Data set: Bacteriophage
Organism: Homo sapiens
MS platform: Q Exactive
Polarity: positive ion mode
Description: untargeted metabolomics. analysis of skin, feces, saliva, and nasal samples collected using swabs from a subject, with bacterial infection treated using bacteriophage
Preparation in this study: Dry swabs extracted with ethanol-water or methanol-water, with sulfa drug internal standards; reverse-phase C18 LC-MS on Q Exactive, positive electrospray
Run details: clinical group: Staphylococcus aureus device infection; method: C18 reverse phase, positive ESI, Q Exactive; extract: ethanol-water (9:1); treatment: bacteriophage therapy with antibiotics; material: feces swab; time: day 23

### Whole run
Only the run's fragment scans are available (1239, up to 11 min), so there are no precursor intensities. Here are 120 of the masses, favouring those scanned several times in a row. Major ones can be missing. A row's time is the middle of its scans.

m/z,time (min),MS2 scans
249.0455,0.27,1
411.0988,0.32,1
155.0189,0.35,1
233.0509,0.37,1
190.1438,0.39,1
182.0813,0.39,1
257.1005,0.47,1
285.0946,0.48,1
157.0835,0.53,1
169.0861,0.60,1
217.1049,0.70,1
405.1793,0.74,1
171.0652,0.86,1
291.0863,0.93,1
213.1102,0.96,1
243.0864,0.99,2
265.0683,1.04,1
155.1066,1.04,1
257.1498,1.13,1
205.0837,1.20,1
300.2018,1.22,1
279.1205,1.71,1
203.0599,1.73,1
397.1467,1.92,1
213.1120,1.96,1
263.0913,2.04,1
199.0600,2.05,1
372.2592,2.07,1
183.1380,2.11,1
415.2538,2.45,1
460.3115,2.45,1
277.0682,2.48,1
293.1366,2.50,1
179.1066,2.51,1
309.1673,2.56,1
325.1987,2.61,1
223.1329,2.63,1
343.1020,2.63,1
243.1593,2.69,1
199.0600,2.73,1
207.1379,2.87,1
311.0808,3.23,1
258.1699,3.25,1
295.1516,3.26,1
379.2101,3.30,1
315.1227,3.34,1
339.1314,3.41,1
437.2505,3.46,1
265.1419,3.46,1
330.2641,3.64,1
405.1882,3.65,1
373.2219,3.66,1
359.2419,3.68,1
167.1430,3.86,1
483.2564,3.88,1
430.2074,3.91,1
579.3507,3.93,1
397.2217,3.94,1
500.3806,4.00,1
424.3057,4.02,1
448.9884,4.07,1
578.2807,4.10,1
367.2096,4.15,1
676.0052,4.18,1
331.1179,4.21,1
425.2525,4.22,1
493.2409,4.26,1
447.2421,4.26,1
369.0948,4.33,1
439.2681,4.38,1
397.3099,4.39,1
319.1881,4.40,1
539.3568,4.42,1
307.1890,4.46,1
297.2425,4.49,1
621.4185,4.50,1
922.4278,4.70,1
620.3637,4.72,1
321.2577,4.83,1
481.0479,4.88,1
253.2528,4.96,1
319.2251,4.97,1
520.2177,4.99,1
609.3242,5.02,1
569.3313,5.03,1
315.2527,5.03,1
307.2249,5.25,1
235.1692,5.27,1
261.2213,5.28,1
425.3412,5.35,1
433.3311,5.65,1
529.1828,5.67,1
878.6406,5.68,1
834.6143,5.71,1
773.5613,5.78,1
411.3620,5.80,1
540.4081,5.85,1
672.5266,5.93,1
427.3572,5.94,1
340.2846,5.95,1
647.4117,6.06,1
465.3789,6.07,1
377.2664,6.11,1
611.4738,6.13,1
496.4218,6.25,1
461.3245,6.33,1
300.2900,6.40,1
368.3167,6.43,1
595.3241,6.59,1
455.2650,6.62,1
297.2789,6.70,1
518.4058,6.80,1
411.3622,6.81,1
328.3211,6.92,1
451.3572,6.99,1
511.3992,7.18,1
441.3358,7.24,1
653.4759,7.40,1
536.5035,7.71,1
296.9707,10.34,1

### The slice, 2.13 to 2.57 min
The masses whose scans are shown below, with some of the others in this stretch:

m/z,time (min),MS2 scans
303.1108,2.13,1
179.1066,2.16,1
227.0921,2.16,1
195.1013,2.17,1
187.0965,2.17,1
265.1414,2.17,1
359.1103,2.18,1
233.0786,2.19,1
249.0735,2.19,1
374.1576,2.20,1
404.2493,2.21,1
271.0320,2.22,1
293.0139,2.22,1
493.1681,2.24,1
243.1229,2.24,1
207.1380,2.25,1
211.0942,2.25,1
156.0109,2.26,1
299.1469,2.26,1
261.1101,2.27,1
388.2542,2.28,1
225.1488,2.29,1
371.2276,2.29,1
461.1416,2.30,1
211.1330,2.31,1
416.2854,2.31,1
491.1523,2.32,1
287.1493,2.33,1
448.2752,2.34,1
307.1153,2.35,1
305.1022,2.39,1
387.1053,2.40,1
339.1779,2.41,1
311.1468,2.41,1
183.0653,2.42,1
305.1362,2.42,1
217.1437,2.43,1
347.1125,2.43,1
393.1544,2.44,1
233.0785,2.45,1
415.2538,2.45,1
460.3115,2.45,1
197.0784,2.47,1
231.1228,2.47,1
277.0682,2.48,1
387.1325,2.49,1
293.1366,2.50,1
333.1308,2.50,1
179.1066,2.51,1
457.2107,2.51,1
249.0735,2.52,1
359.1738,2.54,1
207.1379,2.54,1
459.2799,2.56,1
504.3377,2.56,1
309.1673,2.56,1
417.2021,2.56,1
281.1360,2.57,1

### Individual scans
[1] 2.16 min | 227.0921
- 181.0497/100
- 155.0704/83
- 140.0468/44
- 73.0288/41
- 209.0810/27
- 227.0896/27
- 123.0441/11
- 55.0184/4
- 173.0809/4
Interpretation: Likely COc1cc(C(=O)CCO)cc(OC)c1O (C11H14O5, [M+H]+). Estimated probability 0.73. Class: Organooxygen compounds.
Peaks:
- 73.0288: C3H5O2+ (loss of C8H10O3)
- 123.0441: C7H7O2+ (loss of C4H8O3)
- 140.0468: C7H8O3+•
- 155.0704: C8H11O3+ from *c1cc(OC)c(O)c(OC)c1
- 181.0497: C9H9O4+ (loss of C2H6O)
- 209.0810: C11H13O4+ (loss of H2O)
- 227.0896: C11H15O5+ (precursor)
Possible structures for C11H14O5 [M+H]+ (probability):
- COc1cc(C(=O)CCO)cc(OC)c1O 0.73
- none of these 0.27

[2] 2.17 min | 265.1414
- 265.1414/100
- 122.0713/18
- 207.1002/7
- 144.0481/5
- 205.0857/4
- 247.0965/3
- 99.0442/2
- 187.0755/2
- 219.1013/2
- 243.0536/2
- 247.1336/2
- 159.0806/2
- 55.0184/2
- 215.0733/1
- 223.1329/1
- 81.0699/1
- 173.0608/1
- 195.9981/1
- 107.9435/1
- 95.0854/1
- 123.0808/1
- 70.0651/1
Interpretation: Best ion formula, uncertain: C13H22NaO4+. A better scan would help confirm this.

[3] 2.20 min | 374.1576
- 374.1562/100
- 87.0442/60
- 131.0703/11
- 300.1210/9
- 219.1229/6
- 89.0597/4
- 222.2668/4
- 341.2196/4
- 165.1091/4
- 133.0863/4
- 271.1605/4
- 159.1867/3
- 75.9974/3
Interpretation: C18H25NNaO6+; most likely C18H25NO6 as [M+Na]+. No structure assigned. Estimated probability 0.80. Class: Phenols. This ion alone may not settle the call.
Peaks:
- 87.0442: C4H7O2+
- 89.0597: C4H9O2+
- 131.0703: C6H11O3+
- 133.0863: C6H13O3+
- 219.1229: C10H19O5+ (loss of C8H6NNaO)
- 300.1210: C15H19NNaO4+ (loss of C3H6O2)
- 374.1562: C18H25NNaO6+ (precursor)

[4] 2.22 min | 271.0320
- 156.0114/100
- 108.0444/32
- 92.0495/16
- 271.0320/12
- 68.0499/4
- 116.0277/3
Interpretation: [M+H]+, C9H10N4O2S2, Cc1nnc(NS(=O)(=O)c2ccc(N)cc2)s1, sulfamethizole [level 2]. (Benzene and substituted derivatives).
Peaks:
- 92.0495: C6H6N+ from *c1ccc(N)cc1
- 108.0444: C6H6NO+ (loss of C3H5N3OS2)
- 116.0277: C3H6N3S+ (loss of C6H5NO2S)
- 156.0114: C6H6NO2S+ from *S(=O)(=O)c1ccc(N)cc1
- 271.0320: C9H11N4O2S2+ (precursor)

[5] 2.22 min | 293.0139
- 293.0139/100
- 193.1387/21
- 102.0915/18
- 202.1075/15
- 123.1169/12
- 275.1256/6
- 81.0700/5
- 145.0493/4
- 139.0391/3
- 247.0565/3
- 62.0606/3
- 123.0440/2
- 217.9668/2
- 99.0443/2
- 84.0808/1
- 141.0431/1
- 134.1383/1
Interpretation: Comes out with scan 4, and the two masses fit one molecule, C9H10N4O2S2, as [M+H]+ there and [M+Na]+ here. The ion is then C9H10N4NaO2S2+.

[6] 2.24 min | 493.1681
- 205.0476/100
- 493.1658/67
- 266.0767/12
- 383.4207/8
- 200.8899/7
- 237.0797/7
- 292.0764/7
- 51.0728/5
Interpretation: C22H30NaO11+; most likely C22H30O11 as [M+Na]+. No structure assigned. A better scan would help confirm this. Estimated probability 0.91.
Peaks:
- 205.0476: C9H10NaO4+
- 266.0767: C11H15NaO6+•
- 493.1658: C22H30NaO11+ (precursor)
Possible structures for C22H30O11 [M+Na]+ (probability):
- COc1cc(C(O)C(CO)Oc2c(OC)cc(C(O)C(O)CO)cc2OC)cc(OC)c1O (in silico) 0.16
- none of these 0.84

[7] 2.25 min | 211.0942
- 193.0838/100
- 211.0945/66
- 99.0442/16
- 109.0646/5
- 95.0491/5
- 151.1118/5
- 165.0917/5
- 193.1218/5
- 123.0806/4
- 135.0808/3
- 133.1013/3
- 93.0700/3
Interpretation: C9H16NaO4+; most likely C9H16O4 as [M+Na]+. No structure assigned. Estimated probability 0.76.
Peaks:
- 95.0491: C6H7O+
- 99.0442: C5H7O2+ (loss of C4H9NaO2)
- 109.0646: C7H9O+
- 193.0838: C9H14NaO3+ (loss of H2O)
- 211.0945: C9H16NaO4+ (precursor)
Possible structures for C9H16O4 [M+Na]+ (probability):
- Azelaic acid, O=C(O)CCCCCCCC(=O)O 0.30
- Eucommiol, OCCC1C(CO)=C(CO)CC1O 0.05
- none of these 0.65

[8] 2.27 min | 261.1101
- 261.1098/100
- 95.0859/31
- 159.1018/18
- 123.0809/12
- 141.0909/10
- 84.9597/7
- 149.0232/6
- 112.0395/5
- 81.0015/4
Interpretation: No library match. No formula scored well. Fragments with one fitting formula: 159.1018 C8H15O3+, 141.0909 C8H13O2+, 123.0809 C8H11O+, 112.0395 C5H6NO2+, 95.0859 C7H11+.

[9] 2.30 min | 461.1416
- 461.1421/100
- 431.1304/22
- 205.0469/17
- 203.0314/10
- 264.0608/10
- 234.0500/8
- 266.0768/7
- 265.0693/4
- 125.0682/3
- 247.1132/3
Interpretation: C21H26NaO10+; most likely C21H26O10 as [M+Na]+. No structure assigned. Estimated probability 0.89.
Peaks:
- 203.0314: C9H8NaO4+
- 205.0469: C9H10NaO4+
- 234.0500: C10H11NaO5+•
- 264.0608: C11H13NaO6+•
- 265.0693: C11H14NaO6+ (loss of C10H12O4)
- 266.0768: C11H15NaO6+•
- 431.1304: C20H24NaO9+ (loss of CH2O)
- 461.1421: C21H26NaO10+ (precursor)
Possible structures for C21H26O10 [M+Na]+ (probability):
- COc1cc(C(O)C(CO)Oc2c(OC)cc(C(=O)C(O)CO)cc2OC)ccc1O (in silico) 0.16
- none of these 0.84

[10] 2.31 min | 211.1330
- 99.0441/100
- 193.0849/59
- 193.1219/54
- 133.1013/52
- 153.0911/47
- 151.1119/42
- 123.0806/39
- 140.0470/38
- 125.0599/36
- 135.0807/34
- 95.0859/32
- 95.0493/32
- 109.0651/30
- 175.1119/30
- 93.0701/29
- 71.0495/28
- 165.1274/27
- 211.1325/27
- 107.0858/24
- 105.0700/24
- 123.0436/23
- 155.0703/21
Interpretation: C12H19O3+; most likely C12H18O3 as [M+H]+. No structure assigned. Estimated probability 0.78.
Peaks:
- 71.0495: C4H7O+ (loss of C8H12O2)
- 93.0701: C7H9+ (loss of C5H10O3)
- 95.0493: C6H7O+ (loss of C6H12O2)
- 95.0859: C7H11+ (loss of C5H8O3)
- 99.0441: C5H7O2+ (loss of C7H12O)
- 105.0700: C8H9+ (loss of C4H10O3)
- 107.0858: C8H11+ (loss of C4H8O3)
- 109.0651: C7H9O+ (loss of C5H10O2)
- 123.0436: C7H7O2+ (loss of C5H12O)
- 123.0806: C8H11O+ (loss of C4H8O2)
- 125.0599: C7H9O2+ (loss of C5H10O)
- 133.1013: C10H13+ (loss of C2H6O3)
- 135.0807: C9H11O+ (loss of C3H8O2)
- 140.0470: C7H8O3+•
- 151.1119: C10H15O+ (loss of C2H4O2)
- 153.0911: C9H13O2+ (loss of C3H6O)
- 155.0703: C8H11O3+ (loss of C4H8)
- 165.1274: C11H17O+ (loss of CH2O2)
- 175.1119: C12H15O+ (loss of 2 H2O)
- 193.1219: C12H17O2+ (loss of H2O)
- 211.1325: C12H19O3+ (precursor)

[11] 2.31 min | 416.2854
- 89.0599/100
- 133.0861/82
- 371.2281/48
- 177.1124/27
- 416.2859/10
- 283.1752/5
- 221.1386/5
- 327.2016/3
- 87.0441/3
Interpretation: C18H42NO9+; most likely C18H38O9 as [M+NH4]+. No structure assigned. Estimated probability 0.84. Class: Organooxygen compounds.
Peaks:
- 89.0599: C4H9O2+
- 133.0861: C6H13O3+
- 177.1124: C8H17O4+
- 221.1386: C10H21O5+
- 283.1752: C12H27O7+ (loss of C6H15NO2)
- 371.2281: C16H35O9+ (loss of C2H7N)
- 416.2859: C18H42NO9+ (precursor)
Possible structures for C18H38O9 [M+NH4]+ (probability):
- 3,6,9,12,15,18,21,24-octaoxahexacosan-1-ol, CCOCCOCCOCCOCCOCCOCCOCCOCCO 0.41
- none of these 0.59

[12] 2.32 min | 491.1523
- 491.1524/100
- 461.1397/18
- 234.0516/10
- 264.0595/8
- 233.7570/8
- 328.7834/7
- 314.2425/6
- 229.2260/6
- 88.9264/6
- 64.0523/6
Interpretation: The ion is C22H28NaO11+. A better scan would help confirm this.

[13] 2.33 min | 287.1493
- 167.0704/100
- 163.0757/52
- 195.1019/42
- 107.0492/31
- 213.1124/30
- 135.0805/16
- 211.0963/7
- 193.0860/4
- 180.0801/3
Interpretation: Tentatively COc1cc(CCCO)cc(OC)c1OC(CO)CO (C14H22O6, [M+H]+). Estimated probability 0.68. Class: Benzene and substituted derivatives.
Peaks:
- 107.0492: C7H7O+ (loss of C7H16O5)
- 135.0805: C9H11O+ (loss of C5H12O5)
- 167.0704: C9H11O3+ (loss of C5H12O3)
- 193.0860: C11H13O3+
- 195.1019: C11H15O3+ (loss of C3H8O3)
- 211.0963: C11H15O4+ (loss of C3H8O2)
- 213.1124: C11H17O4+ (loss of C3H6O2)
Possible structures for C14H22O6 [M+H]+ (probability):
- COc1cc(CCCO)cc(OC)c1OC(CO)CO 0.68
- none of these 0.32

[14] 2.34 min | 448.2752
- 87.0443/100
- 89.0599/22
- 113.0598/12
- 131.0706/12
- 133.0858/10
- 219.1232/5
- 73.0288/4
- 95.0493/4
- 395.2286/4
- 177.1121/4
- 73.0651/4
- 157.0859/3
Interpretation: Best ion formula, uncertain: C18H42NO11+. Estimated probability 0.66.
Peaks:
- 73.0288: C3H5O2+
- 87.0443: C4H7O2+
- 89.0599: C4H9O2+
- 95.0493: C6H7O+
- 113.0598: C6H9O2+
- 131.0706: C6H11O3+
- 133.0858: C6H13O3+
- 219.1232: C10H19O5+
- 395.2286: C18H35O9+ (loss of 2 H2O + NH3)

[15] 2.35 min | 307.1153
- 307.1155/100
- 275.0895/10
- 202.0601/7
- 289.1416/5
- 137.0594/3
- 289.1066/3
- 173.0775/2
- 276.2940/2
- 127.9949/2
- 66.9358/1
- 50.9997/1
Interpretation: Best ion formula, uncertain: C14H20NaO6+. A better scan would help confirm this. Estimated probability 0.77.
Peaks:
- 137.0594: C8H9O2+ (loss of C6H11NaO4)
- 202.0601: C10H11NaO3+•
- 275.0895: C13H16NaO5+ (loss of CH4O)
- 307.1155: C14H20NaO6+ (precursor)
Possible structures for C14H20O6 [M+Na]+ (probability):
- Clonostachydiol, CC1CCC(O)C=CC(=O)OC(C)C(O)C=CC(=O)O1 0.09
- CC1CCC(O)C=CC(=O)OC(C)C(=O)CCC(=O)O1 0.08
- none of these 0.83

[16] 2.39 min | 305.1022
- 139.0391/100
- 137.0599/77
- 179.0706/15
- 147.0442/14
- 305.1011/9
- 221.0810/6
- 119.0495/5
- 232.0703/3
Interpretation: Tentatively Symplocosidin, COc1cc(C2Oc3cc(O)cc(O)c3CC2O)ccc1O (C16H16O6, [M+H]+). Estimated probability 0.58. Class: Flavonoids.
Peaks:
- 119.0495: C8H7O+ (loss of C8H10O5)
- 137.0599: C8H9O2+ (loss of C8H8O4)
- 139.0391: C7H7O3+ (loss of C9H10O3)
- 147.0442: C9H7O2+ (loss of C7H10O4)
- 179.0706: C10H11O3+ (loss of C6H6O3)
- 221.0810: C12H13O4+ (loss of C4H4O2)
- 305.1011: C16H17O6+ (precursor)
Possible structures for C16H16O6 [M+H]+ (probability):
- Symplocosidin, COc1cc(C2Oc3cc(O)cc(O)c3CC2O)ccc1O 0.58
- 4'-O-Methylcatechin, COc1ccc(C2Oc3cc(O)cc(O)c3CC2O)cc1O 0.10
- none of these 0.32

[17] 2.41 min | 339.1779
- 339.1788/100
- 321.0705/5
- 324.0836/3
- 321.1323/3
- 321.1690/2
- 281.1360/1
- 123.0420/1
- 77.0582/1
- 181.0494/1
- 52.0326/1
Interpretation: Best ion formula, uncertain: C16H28NaO6+. This ion alone may not settle the call.

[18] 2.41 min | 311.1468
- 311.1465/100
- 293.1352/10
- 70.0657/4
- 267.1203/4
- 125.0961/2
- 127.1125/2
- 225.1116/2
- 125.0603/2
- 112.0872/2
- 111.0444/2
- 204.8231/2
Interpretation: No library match. Candidate ion formulas, none certain: C12H19N6O4+ 0.62. The first would be C12H18N6O4 as [M+H]+. Under C12H19N6O4+: assigned product ions: 293.1352 C12H17N6O3+, 267.1203 C10H15N6O3+, 127.1125 C8H15O+, 125.0961 C8H13O+, 125.0603 C7H9O2+, 112.0872 C5H10N3+, 111.0444 C6H7O2+, 70.0657 C4H8N+. Losses from the precursor: H2O to 293.1352.

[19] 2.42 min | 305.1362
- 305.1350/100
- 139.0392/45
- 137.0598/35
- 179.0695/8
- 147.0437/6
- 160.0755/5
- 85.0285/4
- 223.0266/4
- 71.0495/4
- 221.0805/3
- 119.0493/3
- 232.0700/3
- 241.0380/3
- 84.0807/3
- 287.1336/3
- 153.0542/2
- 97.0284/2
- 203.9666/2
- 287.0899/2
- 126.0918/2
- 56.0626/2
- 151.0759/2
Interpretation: C15H22NaO5+; most likely C15H22O5 as [M+Na]+. No structure assigned. Estimated probability 0.83.
Peaks:
- 71.0495: C4H7O+
- 85.0285: C4H5O2+
- 97.0284: C5H5O2+
- 119.0493: C8H7O+ (loss of C7H15NaO4)
- 137.0598: C8H9O2+ (loss of C7H13NaO3)
- 139.0392: C7H7O3+ (loss of C8H15NaO2)
- 147.0437: C9H7O2+
- 153.0542: C8H9O3+ (loss of C7H13NaO2)
- 179.0695: C10H11O3+ (loss of C5H11NaO2)
- 221.0805: C12H13O4+
- 305.1350: C15H22NaO5+ (precursor)

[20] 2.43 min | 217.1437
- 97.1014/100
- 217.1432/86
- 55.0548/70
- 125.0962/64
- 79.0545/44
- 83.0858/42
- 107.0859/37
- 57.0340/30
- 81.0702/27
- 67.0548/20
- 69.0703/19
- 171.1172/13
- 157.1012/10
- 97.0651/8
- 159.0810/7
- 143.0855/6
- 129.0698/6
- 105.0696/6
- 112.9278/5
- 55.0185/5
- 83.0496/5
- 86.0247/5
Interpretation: Tentatively the lipid MG 8:0;O (C11H22O5, [M+H-H2O]+). Estimated probability 0.77.
Peaks:
- 55.0185: C3H3O+ (loss of C8H18O3)
- 55.0548: C4H7+ (loss of C7H14O4)
- 57.0340: C3H5O+ (loss of C8H16O3)
- 67.0548: C5H7+ (loss of C6H14O4)
- 69.0703: C5H9+ (loss of C6H12O4)
- 79.0545: C6H7+
- 81.0702: C6H9+ (loss of C5H12O4)
- 83.0496: C5H7O+ (loss of C6H14O3)
- 83.0858: C6H11+ (loss of C5H10O4)
- 97.0651: C6H9O+ (loss of C5H12O3)
- 97.1014: C7H13+ (loss of C4H8O4)
- 105.0696: C8H9+
- 107.0859: C8H11+
- 125.0962: C8H13O+ (loss of C3H8O3)
- 129.0698: C10H9+
- 217.1432: C11H21O4+ (precursor)

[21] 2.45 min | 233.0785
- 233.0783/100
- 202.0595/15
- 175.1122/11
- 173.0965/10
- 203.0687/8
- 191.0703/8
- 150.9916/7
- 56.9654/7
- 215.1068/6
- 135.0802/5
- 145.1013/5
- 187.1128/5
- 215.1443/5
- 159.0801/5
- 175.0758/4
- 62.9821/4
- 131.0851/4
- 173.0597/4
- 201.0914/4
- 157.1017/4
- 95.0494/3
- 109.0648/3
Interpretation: Best ion formula, uncertain: C11H14NaO4+. Estimated probability 0.89.
Peaks:
- 95.0494: C6H7O+ (loss of C5H7NaO3)
- 109.0648: C7H9O+ (loss of C4H5NaO3)
- 131.0851: C10H11+ (loss of CH3NaO4)
- 135.0802: C9H11O+ (loss of C2H3NaO3)
- 159.0801: C11H11O+
- 173.0597: C11H9O2+
- 175.0758: C11H11O2+
- 191.0703: C11H11O3+
- 202.0595: C10H11NaO3+•
- 203.0687: C10H12NaO3+ (loss of CH2O)
- 233.0783: C11H14NaO4+ (precursor)
Possible structures for C11H14O4 [M+Na]+ (probability):
- Sinapyl alcohol, COc1cc(C=CCO)cc(OC)c1O 0.10
- none of these 0.90

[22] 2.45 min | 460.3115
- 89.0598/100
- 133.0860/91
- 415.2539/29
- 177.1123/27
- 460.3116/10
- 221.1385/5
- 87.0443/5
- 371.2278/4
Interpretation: Tentatively PEG-10EO, CCOCCOCCOCCOCCOCCOCCOCCOCCOCCO (C20H42O10, [M+NH4]+). Estimated probability 0.55. Class: Organooxygen compounds.
Peaks:
- 87.0443: C4H7O2+
- 89.0598: C4H9O2+
- 133.0860: C6H13O3+
- 177.1123: C8H17O4+
- 221.1385: C10H21O5+
- 415.2539: C18H39O10+ (loss of C2H7N)
- 460.3116: C20H46NO10+ (precursor)
Possible structures for C20H42O10 [M+NH4]+ (probability):
- PEG-10EO, CCOCCOCCOCCOCCOCCOCCOCCOCCOCCO 0.55
- none of these 0.45

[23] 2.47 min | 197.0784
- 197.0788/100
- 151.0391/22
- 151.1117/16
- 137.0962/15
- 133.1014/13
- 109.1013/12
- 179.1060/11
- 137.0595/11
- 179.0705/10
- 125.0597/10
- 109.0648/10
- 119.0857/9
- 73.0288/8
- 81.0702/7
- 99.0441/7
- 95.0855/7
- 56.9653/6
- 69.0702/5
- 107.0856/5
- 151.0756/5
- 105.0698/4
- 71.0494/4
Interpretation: Best ion formula, uncertain: C8H14NaO4+.

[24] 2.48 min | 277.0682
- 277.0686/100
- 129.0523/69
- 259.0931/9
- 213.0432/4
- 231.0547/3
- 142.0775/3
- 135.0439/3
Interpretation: Tentatively 2-[2-(2-hydroxyethoxy)ethoxycarbonyl]benzoic acid, O=C(O)c1ccccc1C(=O)OCCOCCO (C12H14O6, [M+Na]+). Estimated probability 0.60. Class: Benzene and substituted derivatives.
Peaks:
- 129.0523: C4H10NaO3+ (loss of C8H4O3)
- 277.0686: C12H14NaO6+ (precursor)
Possible structures for C12H14O6 [M+Na]+ (probability):
- 2-[2-(2-hydroxyethoxy)ethoxycarbonyl]benzoic acid, O=C(O)c1ccccc1C(=O)OCCOCCO 0.60
- none of these 0.40

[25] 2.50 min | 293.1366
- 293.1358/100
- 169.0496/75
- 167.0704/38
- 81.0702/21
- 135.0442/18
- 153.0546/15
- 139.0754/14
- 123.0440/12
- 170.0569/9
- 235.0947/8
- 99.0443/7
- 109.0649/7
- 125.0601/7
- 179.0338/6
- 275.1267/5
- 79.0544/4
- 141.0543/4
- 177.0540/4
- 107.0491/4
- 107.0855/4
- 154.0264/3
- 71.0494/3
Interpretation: Best ion formula, uncertain: C14H22NaO5+. This ion alone may not settle the call. Estimated probability 0.78.
Peaks:
- 71.0494: C4H7O+
- 79.0544: C6H7+
- 81.0702: C6H9+
- 99.0443: C5H7O2+ (loss of C9H15NaO3)
- 107.0491: C7H7O+ (loss of C7H15NaO4)
- 107.0855: C8H11+ (loss of C6H11NaO5)
- 109.0649: C7H9O+ (loss of C7H13NaO4)
- 123.0440: C7H7O2+ (loss of C7H15NaO3)
- 125.0601: C7H9O2+ (loss of C7H13NaO3)
- 135.0442: C8H7O2+
- 139.0754: C8H11O2+ (loss of C6H11NaO3)
- 141.0543: C7H9O3+ (loss of C7H13NaO2)
- 153.0546: C8H9O3+ (loss of C6H13NaO2)
- 167.0704: C9H11O3+ (loss of C5H11NaO2)
- 169.0496: C8H9O4+ (loss of C6H13NaO)
- 170.0569: C8H10O4+•
- 235.0947: C11H16NaO4+ (loss of C3H6O)
- 293.1358: C14H22NaO5+ (precursor)

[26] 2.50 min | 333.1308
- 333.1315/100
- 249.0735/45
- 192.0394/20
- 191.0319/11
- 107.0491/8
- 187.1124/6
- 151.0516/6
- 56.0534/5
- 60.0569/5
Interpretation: Best ion formula, uncertain: C16H22NaO6+. Estimated probability 0.85.
Peaks:
- 107.0491: C7H7O+
- 187.1124: C13H15O+ (loss of C3H7NaO5)
- 191.0319: C8H8NaO4+ (loss of C8H14O2)
- 192.0394: C8H9NaO4+•
- 249.0735: C11H14NaO5+ (loss of C5H8O)
- 333.1315: C16H22NaO6+ (precursor)

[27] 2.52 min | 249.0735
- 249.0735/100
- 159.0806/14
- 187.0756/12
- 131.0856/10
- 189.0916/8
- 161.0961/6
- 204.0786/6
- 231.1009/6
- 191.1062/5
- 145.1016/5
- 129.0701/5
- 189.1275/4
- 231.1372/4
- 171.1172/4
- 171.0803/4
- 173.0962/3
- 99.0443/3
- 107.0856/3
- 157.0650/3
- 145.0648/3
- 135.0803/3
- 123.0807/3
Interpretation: Best ion formula, uncertain: C11H14NaO5+. This ion alone may not settle the call.

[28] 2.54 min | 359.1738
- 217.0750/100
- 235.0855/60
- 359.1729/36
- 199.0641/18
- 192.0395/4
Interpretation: Reads as metal adduct ion. Estimated probability 0.77.

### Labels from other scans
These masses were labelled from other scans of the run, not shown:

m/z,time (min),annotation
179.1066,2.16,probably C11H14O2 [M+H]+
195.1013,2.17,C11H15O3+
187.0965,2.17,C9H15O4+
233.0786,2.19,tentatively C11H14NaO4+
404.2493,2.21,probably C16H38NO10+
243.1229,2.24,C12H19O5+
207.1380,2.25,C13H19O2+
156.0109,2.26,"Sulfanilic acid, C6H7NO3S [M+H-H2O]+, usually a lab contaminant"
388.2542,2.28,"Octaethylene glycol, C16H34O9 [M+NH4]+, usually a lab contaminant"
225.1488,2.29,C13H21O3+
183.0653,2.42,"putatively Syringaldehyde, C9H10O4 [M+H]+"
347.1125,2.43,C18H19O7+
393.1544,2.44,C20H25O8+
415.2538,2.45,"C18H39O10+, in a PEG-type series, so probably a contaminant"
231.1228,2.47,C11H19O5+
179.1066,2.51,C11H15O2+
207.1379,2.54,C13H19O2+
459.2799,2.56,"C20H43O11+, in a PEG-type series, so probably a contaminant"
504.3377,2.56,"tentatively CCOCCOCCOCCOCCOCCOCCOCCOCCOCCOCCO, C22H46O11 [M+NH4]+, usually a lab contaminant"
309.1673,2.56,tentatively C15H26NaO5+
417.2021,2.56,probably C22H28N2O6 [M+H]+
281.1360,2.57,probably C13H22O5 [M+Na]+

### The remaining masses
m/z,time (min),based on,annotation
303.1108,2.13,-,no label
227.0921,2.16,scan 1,"likely COc1cc(C(=O)CCO)cc(OC)c1O, C11H14O5 [M+H]+"
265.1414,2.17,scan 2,tentatively C13H22NaO4+
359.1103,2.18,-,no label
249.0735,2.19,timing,probably [M+Na]+ of the molecule that gives 227.0921 (likely COc1cc(C(=O)CCO)cc(OC)c1O)
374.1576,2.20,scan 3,probably C18H25NO6 [M+Na]+
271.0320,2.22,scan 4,"putatively sulfamethizole, C9H10N4O2S2 [M+H]+, often an added standard"
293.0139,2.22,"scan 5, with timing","probably [M+Na]+ of the molecule that gives 271.0320 (putatively sulfamethizole), often an added standard"
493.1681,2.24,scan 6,probably C22H30O11 [M+Na]+
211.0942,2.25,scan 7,probably C9H16O4 [M+Na]+
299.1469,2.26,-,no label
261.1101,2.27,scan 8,no label
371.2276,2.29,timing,"probably [M+H]+ of the molecule that gives 388.2542 (Octaethylene glycol), usually a lab contaminant"
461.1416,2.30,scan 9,probably C21H26O10 [M+Na]+
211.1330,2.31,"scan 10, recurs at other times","probably C12H18O3 [M+H]+ (perhaps background, or a peak's tail)"
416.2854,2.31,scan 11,"probably C18H38O9 [M+NH4]+, in a PEG-type series, so probably a contaminant"
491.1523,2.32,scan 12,probably C22H28NaO11+
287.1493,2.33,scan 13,"tentatively COc1cc(CCCO)cc(OC)c1OC(CO)CO, C14H22O6 [M+H]+"
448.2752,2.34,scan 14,tentatively C18H42NO11+
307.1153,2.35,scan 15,tentatively C14H20NaO6+
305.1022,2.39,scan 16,"tentatively Symplocosidin, C16H16O6 [M+H]+"
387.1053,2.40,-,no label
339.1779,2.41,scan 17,tentatively C16H28NaO6+
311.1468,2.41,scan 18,no label
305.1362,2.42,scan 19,probably C15H22O5 [M+Na]+
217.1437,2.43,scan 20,"tentatively MG 8:0;O, C11H22O5 [M+H-H2O]+"
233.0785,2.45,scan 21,tentatively C11H14NaO4+
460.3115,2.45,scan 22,"tentatively PEG-10EO, C20H42O10 [M+NH4]+, usually a lab contaminant"
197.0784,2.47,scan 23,tentatively C8H14NaO4+
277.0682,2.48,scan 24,"tentatively 2-[2-(2-hydroxyethoxy)ethoxycarbonyl]benzoic acid, C12H14O6 [M+Na]+, usually a lab contaminant"
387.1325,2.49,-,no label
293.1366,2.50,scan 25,tentatively C14H22NaO5+
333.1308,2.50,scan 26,tentatively C16H22NaO6+
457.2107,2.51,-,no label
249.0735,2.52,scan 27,tentatively C11H14NaO5+
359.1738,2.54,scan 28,probably a metal adduct ion

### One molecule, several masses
- At 2.16 min, 2 masses probably come from one molecule, likely COc1cc(C(=O)CCO)cc(OC)c1O (C11H14O5): 227.0921 [M+H]+ and 249.0735 [M+Na]+.
- At 2.22 min, 2 masses probably come from one molecule, putatively sulfamethizole (C9H10N4O2S2), often an added standard: 271.0320 [M+H]+ and 293.0139 [M+Na]+.
- At 2.28 min, 2 masses probably come from one molecule, Octaethylene glycol (C16H34O9), usually a lab contaminant: 388.2542 [M+NH4]+ and 371.2276 [M+H]+.